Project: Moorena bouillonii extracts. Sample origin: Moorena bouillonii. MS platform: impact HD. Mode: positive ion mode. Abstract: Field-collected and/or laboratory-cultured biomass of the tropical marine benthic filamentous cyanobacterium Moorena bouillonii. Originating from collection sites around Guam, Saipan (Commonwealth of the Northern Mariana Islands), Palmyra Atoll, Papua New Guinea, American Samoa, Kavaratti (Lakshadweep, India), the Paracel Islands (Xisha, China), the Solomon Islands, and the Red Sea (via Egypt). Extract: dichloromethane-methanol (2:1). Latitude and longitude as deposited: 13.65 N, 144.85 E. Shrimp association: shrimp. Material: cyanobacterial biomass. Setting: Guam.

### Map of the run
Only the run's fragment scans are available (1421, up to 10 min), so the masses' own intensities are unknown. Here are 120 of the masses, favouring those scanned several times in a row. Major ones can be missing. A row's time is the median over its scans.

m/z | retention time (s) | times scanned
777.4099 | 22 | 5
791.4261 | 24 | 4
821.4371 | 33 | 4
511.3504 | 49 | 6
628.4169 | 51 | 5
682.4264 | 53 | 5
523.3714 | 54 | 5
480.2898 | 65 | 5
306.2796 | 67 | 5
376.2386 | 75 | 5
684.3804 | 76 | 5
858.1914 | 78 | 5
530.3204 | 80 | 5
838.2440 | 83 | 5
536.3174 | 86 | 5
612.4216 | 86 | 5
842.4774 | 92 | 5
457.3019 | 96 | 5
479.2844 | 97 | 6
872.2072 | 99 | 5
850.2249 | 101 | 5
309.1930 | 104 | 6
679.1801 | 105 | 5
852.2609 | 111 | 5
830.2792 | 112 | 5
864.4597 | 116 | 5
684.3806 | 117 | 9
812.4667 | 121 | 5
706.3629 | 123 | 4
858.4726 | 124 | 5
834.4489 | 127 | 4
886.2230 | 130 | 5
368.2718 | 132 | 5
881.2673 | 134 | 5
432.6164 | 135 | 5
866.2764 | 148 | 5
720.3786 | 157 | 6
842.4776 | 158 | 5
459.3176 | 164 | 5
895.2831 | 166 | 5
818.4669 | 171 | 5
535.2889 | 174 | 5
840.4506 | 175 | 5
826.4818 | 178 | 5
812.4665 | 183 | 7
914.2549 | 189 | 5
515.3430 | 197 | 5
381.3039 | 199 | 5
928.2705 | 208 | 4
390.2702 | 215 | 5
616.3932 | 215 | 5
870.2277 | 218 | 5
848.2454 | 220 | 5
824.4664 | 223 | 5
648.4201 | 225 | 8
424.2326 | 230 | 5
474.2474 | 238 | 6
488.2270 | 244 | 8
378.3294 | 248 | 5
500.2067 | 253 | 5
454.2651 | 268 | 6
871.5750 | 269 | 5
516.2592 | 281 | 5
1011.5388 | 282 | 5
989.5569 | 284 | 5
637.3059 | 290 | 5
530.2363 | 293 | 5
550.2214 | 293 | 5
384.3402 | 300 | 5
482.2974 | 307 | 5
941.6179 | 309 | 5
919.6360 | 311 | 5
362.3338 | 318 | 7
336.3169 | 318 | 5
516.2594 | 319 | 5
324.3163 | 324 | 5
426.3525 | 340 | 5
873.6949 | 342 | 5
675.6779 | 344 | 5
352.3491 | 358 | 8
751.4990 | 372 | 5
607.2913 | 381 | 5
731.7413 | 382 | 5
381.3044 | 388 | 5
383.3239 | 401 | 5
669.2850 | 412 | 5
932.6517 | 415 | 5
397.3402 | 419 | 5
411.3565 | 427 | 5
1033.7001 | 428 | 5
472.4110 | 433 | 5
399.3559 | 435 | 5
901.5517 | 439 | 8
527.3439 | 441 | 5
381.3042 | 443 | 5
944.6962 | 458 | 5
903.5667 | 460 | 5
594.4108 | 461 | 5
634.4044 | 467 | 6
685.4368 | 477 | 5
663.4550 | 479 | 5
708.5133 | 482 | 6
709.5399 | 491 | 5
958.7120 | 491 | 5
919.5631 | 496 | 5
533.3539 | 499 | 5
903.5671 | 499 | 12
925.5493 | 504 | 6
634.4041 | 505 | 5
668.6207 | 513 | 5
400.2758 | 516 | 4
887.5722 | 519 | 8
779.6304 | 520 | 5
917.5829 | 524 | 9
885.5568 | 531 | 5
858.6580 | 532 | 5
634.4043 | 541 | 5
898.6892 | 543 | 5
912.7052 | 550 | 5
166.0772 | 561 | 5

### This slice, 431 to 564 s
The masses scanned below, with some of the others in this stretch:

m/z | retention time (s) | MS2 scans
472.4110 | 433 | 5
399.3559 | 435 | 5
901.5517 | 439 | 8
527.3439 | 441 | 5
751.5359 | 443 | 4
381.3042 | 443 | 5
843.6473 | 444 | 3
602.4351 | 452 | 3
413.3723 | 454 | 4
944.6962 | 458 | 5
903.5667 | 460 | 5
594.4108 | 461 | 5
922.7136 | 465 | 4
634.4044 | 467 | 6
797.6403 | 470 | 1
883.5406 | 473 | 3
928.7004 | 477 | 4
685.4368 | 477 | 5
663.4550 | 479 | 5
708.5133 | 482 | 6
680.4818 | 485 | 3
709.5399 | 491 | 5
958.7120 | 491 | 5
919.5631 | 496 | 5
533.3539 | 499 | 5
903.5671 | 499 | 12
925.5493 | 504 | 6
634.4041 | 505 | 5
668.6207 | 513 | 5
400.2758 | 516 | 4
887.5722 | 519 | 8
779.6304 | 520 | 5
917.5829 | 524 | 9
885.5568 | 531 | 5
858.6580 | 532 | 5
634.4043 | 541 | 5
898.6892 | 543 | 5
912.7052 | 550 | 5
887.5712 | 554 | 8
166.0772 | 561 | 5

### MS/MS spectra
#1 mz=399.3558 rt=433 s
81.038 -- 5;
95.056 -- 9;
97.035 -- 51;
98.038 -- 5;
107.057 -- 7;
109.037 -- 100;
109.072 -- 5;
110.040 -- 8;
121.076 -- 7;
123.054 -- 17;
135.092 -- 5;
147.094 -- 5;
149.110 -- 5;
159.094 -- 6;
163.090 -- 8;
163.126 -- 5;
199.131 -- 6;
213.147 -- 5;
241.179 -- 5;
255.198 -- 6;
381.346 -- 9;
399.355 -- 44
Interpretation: Low-mass fragments fit 135.092 C8H11N2+, 121.076 C7H9N2+. Formula: undetermined. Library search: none.

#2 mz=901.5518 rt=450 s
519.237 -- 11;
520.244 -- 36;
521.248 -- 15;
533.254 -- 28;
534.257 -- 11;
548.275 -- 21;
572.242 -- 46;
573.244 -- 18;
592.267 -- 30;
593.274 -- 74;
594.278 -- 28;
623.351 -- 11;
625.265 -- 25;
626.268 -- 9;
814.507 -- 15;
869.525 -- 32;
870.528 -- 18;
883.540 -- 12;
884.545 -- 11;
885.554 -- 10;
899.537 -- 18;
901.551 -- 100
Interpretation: Losses from the precursor: H2O to 883.540, CH4O to 869.525. Formula: undetermined. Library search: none.

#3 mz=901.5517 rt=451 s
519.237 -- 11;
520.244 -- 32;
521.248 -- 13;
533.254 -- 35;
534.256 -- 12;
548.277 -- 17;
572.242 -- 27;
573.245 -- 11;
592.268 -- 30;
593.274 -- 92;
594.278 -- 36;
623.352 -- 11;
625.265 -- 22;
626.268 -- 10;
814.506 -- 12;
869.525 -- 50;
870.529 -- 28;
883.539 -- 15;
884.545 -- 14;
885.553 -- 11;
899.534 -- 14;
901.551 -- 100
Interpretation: Losses from the precursor: H2O to 883.539, CH4O to 869.525. Formula: undetermined. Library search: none.

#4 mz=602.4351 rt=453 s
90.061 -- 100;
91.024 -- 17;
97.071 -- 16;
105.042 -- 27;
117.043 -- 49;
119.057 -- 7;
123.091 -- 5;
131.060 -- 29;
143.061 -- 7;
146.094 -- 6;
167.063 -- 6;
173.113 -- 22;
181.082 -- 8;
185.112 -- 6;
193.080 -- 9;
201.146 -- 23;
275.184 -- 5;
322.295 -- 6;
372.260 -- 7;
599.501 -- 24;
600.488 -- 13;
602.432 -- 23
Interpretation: Low-mass fragments fit 143.061 C9H7N2+, 131.060 C8H7N2+, 123.091 C7H11N2+. Formula: undetermined. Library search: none.

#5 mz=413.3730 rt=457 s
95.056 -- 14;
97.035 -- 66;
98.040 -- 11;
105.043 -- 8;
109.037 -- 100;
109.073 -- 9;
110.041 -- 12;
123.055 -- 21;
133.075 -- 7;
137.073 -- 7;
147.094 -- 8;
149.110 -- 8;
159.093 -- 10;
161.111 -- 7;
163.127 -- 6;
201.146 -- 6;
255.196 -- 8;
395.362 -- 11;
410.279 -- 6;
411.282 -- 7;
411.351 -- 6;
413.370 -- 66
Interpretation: Losses from the precursor: H2O to 395.362. Low-mass fragments fit 133.075 C8H9N2+, 123.055 C6H7N2O+. Formula: undetermined. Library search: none.

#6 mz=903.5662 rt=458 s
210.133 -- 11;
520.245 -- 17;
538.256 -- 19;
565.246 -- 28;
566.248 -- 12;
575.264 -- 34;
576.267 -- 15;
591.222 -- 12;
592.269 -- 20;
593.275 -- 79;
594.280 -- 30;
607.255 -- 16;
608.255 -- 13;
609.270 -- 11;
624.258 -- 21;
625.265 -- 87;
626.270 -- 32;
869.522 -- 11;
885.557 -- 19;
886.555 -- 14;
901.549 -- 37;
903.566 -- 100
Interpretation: Best ion formula, uncertain: C55H75N4O7+. This spectrum alone may not be enough to confirm it. Confidence 0.52.
Assigned peaks:
  210.133 = C8H20NO5+
  520.245 = C29H34N3O6+
  538.256 = C29H36N3O7+
  565.246 = C33H33N4O5+
  575.264 = C35H35N4O4+
  591.222 = C34H31N4O6+
  592.269 = C37H38NO6+
  593.275 = C35H37N4O5+
  607.255 = C35H35N4O6+
  609.270 = C35H37N4O6+
  624.258 = C35H36N4O7+•
  625.265 = C35H37N4O7+
  869.522 = C54H69N4O6+
  903.566 = C55H75N4O7+ (precursor)

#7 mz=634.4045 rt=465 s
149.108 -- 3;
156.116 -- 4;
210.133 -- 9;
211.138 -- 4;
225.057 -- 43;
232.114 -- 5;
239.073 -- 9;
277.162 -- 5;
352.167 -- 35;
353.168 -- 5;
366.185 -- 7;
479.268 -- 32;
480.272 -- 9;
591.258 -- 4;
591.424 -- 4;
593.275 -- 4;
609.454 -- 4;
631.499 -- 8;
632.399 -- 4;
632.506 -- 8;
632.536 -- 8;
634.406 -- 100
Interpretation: Low-mass fragments fit 149.108 C9H13N2+. Formula: undetermined. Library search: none.

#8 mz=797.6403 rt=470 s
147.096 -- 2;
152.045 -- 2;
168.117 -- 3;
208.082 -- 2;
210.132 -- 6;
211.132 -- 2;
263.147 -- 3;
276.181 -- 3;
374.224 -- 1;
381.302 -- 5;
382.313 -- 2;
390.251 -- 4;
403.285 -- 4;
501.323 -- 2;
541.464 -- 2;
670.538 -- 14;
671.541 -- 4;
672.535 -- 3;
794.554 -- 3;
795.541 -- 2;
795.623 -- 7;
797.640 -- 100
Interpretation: Low-mass fragments fit 152.045 C6H6N3O2+. Formula: undetermined. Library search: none.

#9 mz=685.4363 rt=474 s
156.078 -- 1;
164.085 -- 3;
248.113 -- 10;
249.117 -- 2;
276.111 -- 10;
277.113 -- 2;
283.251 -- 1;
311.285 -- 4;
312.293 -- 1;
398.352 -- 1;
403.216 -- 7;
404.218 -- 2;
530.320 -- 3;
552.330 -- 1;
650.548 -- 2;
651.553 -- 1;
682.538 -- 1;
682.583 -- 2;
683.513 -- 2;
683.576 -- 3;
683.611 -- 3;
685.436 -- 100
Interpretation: Composition C42H63NaO4P+; not identified further. Another ion of the same compound would help confirm this.

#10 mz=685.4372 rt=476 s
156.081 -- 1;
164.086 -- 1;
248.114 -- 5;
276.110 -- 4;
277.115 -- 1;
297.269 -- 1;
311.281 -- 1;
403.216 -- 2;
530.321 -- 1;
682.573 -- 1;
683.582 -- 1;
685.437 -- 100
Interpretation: Best ion formula, uncertain: C42H63NaO4P+. Another ion of the same compound would help confirm this.

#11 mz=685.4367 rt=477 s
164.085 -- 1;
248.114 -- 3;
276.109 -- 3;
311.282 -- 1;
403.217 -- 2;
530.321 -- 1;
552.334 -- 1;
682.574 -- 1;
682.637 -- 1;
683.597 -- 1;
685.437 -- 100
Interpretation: Best ion formula, uncertain: C42H63NaO4P+. Another ion of the same compound would help confirm this.

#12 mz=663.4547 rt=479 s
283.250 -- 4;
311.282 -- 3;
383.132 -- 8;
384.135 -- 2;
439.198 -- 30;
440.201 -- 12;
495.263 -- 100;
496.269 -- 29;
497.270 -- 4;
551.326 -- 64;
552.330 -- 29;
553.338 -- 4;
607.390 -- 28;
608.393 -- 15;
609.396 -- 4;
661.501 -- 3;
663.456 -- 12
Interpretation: Composition C42H64O4P+; not identified further. A better scan would help confirm this.

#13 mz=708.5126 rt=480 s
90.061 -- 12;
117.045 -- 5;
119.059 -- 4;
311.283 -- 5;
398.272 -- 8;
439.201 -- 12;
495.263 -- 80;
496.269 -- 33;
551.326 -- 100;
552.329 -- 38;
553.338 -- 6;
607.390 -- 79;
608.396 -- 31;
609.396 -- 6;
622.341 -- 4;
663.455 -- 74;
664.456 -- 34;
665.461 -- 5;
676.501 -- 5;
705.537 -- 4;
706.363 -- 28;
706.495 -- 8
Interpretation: Losses from the precursor: C2H7N to 663.455. Low-mass fragments fit 117.045 C7H5N2+. Formula: undetermined. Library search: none.

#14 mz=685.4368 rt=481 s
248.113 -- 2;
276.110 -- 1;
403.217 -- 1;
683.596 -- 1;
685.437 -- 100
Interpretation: Best ion formula, uncertain: C42H63NaO4P+. Another ion of the same compound would help confirm this.

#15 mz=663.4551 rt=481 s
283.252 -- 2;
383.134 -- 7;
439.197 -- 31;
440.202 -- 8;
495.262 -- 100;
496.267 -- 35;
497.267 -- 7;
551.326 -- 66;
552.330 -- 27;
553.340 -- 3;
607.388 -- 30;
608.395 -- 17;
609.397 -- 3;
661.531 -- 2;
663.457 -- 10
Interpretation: Composition C42H64O4P+; not identified further. A better scan would help confirm this.

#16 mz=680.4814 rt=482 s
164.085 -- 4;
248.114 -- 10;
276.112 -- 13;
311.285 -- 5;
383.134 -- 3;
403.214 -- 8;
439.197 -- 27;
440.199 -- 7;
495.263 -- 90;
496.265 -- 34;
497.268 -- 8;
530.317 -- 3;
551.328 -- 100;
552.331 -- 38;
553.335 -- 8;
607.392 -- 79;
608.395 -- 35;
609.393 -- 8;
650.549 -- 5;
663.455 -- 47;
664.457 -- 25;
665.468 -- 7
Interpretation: Likely Tris(2,4-di-tert-butylphenyl)phosphate, CC(C)(C)c1ccc(OP(=O)(Oc2ccc(C(C)(C)C)cc2C(C)(C)C)Oc2ccc(C(C)(C)C)cc2C(C)(C)C)c(C(C)(C)C)c1 (C42H63O4P, [M+NH4]+).

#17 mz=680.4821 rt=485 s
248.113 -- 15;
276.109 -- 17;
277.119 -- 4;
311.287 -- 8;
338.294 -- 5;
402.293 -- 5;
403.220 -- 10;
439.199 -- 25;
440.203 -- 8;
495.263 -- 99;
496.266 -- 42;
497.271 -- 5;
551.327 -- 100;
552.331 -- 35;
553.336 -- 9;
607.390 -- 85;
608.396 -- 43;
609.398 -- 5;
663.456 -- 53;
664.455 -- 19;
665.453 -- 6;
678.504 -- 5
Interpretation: Likely Tris(2,4-di-tert-butylphenyl)phosphate, CC(C)(C)c1ccc(OP(=O)(Oc2ccc(C(C)(C)C)cc2C(C)(C)C)Oc2ccc(C(C)(C)C)cc2C(C)(C)C)c(C(C)(C)C)c1 (C42H63O4P, [M+NH4]+).

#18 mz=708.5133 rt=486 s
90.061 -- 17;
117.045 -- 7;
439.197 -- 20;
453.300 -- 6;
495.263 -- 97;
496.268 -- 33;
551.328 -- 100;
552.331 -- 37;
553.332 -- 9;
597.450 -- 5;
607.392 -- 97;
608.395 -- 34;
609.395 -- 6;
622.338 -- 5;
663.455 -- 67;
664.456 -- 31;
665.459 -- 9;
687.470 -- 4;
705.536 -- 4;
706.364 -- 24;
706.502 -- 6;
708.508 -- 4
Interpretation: Losses from the precursor: C2H7N to 663.455. Low-mass fragments fit 117.045 C7H5N2+. Formula: undetermined. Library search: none.

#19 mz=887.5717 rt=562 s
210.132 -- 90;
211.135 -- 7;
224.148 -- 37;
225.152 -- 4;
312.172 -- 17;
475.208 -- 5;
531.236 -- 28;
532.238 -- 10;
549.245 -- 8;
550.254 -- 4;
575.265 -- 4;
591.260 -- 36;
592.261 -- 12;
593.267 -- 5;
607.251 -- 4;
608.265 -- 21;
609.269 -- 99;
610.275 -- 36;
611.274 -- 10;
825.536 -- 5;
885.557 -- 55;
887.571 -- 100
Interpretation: Best ion formula, uncertain: C55H75N4O6+. Confidence 0.51.
Assigned peaks:
  531.236 = C30H33N3O6+•
  575.265 = C35H35N4O4+
  591.260 = C35H35N4O5+
  608.265 = C35H36N4O6+•
  609.269 = C35H37N4O6+
  887.571 = C55H75N4O6+ (precursor)

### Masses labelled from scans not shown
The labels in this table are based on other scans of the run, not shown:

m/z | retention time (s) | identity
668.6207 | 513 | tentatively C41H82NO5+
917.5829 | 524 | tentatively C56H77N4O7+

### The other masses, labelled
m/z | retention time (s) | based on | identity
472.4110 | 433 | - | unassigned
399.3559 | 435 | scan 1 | unassigned
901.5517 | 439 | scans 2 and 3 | unassigned
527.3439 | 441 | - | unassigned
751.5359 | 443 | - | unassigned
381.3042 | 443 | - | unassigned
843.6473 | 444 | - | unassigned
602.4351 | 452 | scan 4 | unassigned
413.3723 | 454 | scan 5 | unassigned
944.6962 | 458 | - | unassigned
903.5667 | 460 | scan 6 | tentatively C55H75N4O7+
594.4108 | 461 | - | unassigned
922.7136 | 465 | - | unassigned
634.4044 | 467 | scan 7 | unassigned
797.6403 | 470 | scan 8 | unassigned
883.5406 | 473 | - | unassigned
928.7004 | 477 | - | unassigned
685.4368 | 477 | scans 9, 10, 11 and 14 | probably C42H63NaO4P+
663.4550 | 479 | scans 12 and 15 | probably C42H64O4P+
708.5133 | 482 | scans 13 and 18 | unassigned
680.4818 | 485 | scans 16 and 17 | likely Tris(2,4-di-tert-butylphenyl)phosphate, C42H63O4P [M+NH4]+, usually a lab contaminant
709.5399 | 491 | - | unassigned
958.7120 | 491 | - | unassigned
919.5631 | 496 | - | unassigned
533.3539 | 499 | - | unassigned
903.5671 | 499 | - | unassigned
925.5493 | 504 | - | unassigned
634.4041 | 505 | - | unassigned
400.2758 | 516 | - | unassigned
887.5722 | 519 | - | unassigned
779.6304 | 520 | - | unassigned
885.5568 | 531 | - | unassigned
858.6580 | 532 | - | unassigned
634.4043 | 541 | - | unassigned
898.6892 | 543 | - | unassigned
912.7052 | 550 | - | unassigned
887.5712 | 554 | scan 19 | tentatively C55H75N4O6+
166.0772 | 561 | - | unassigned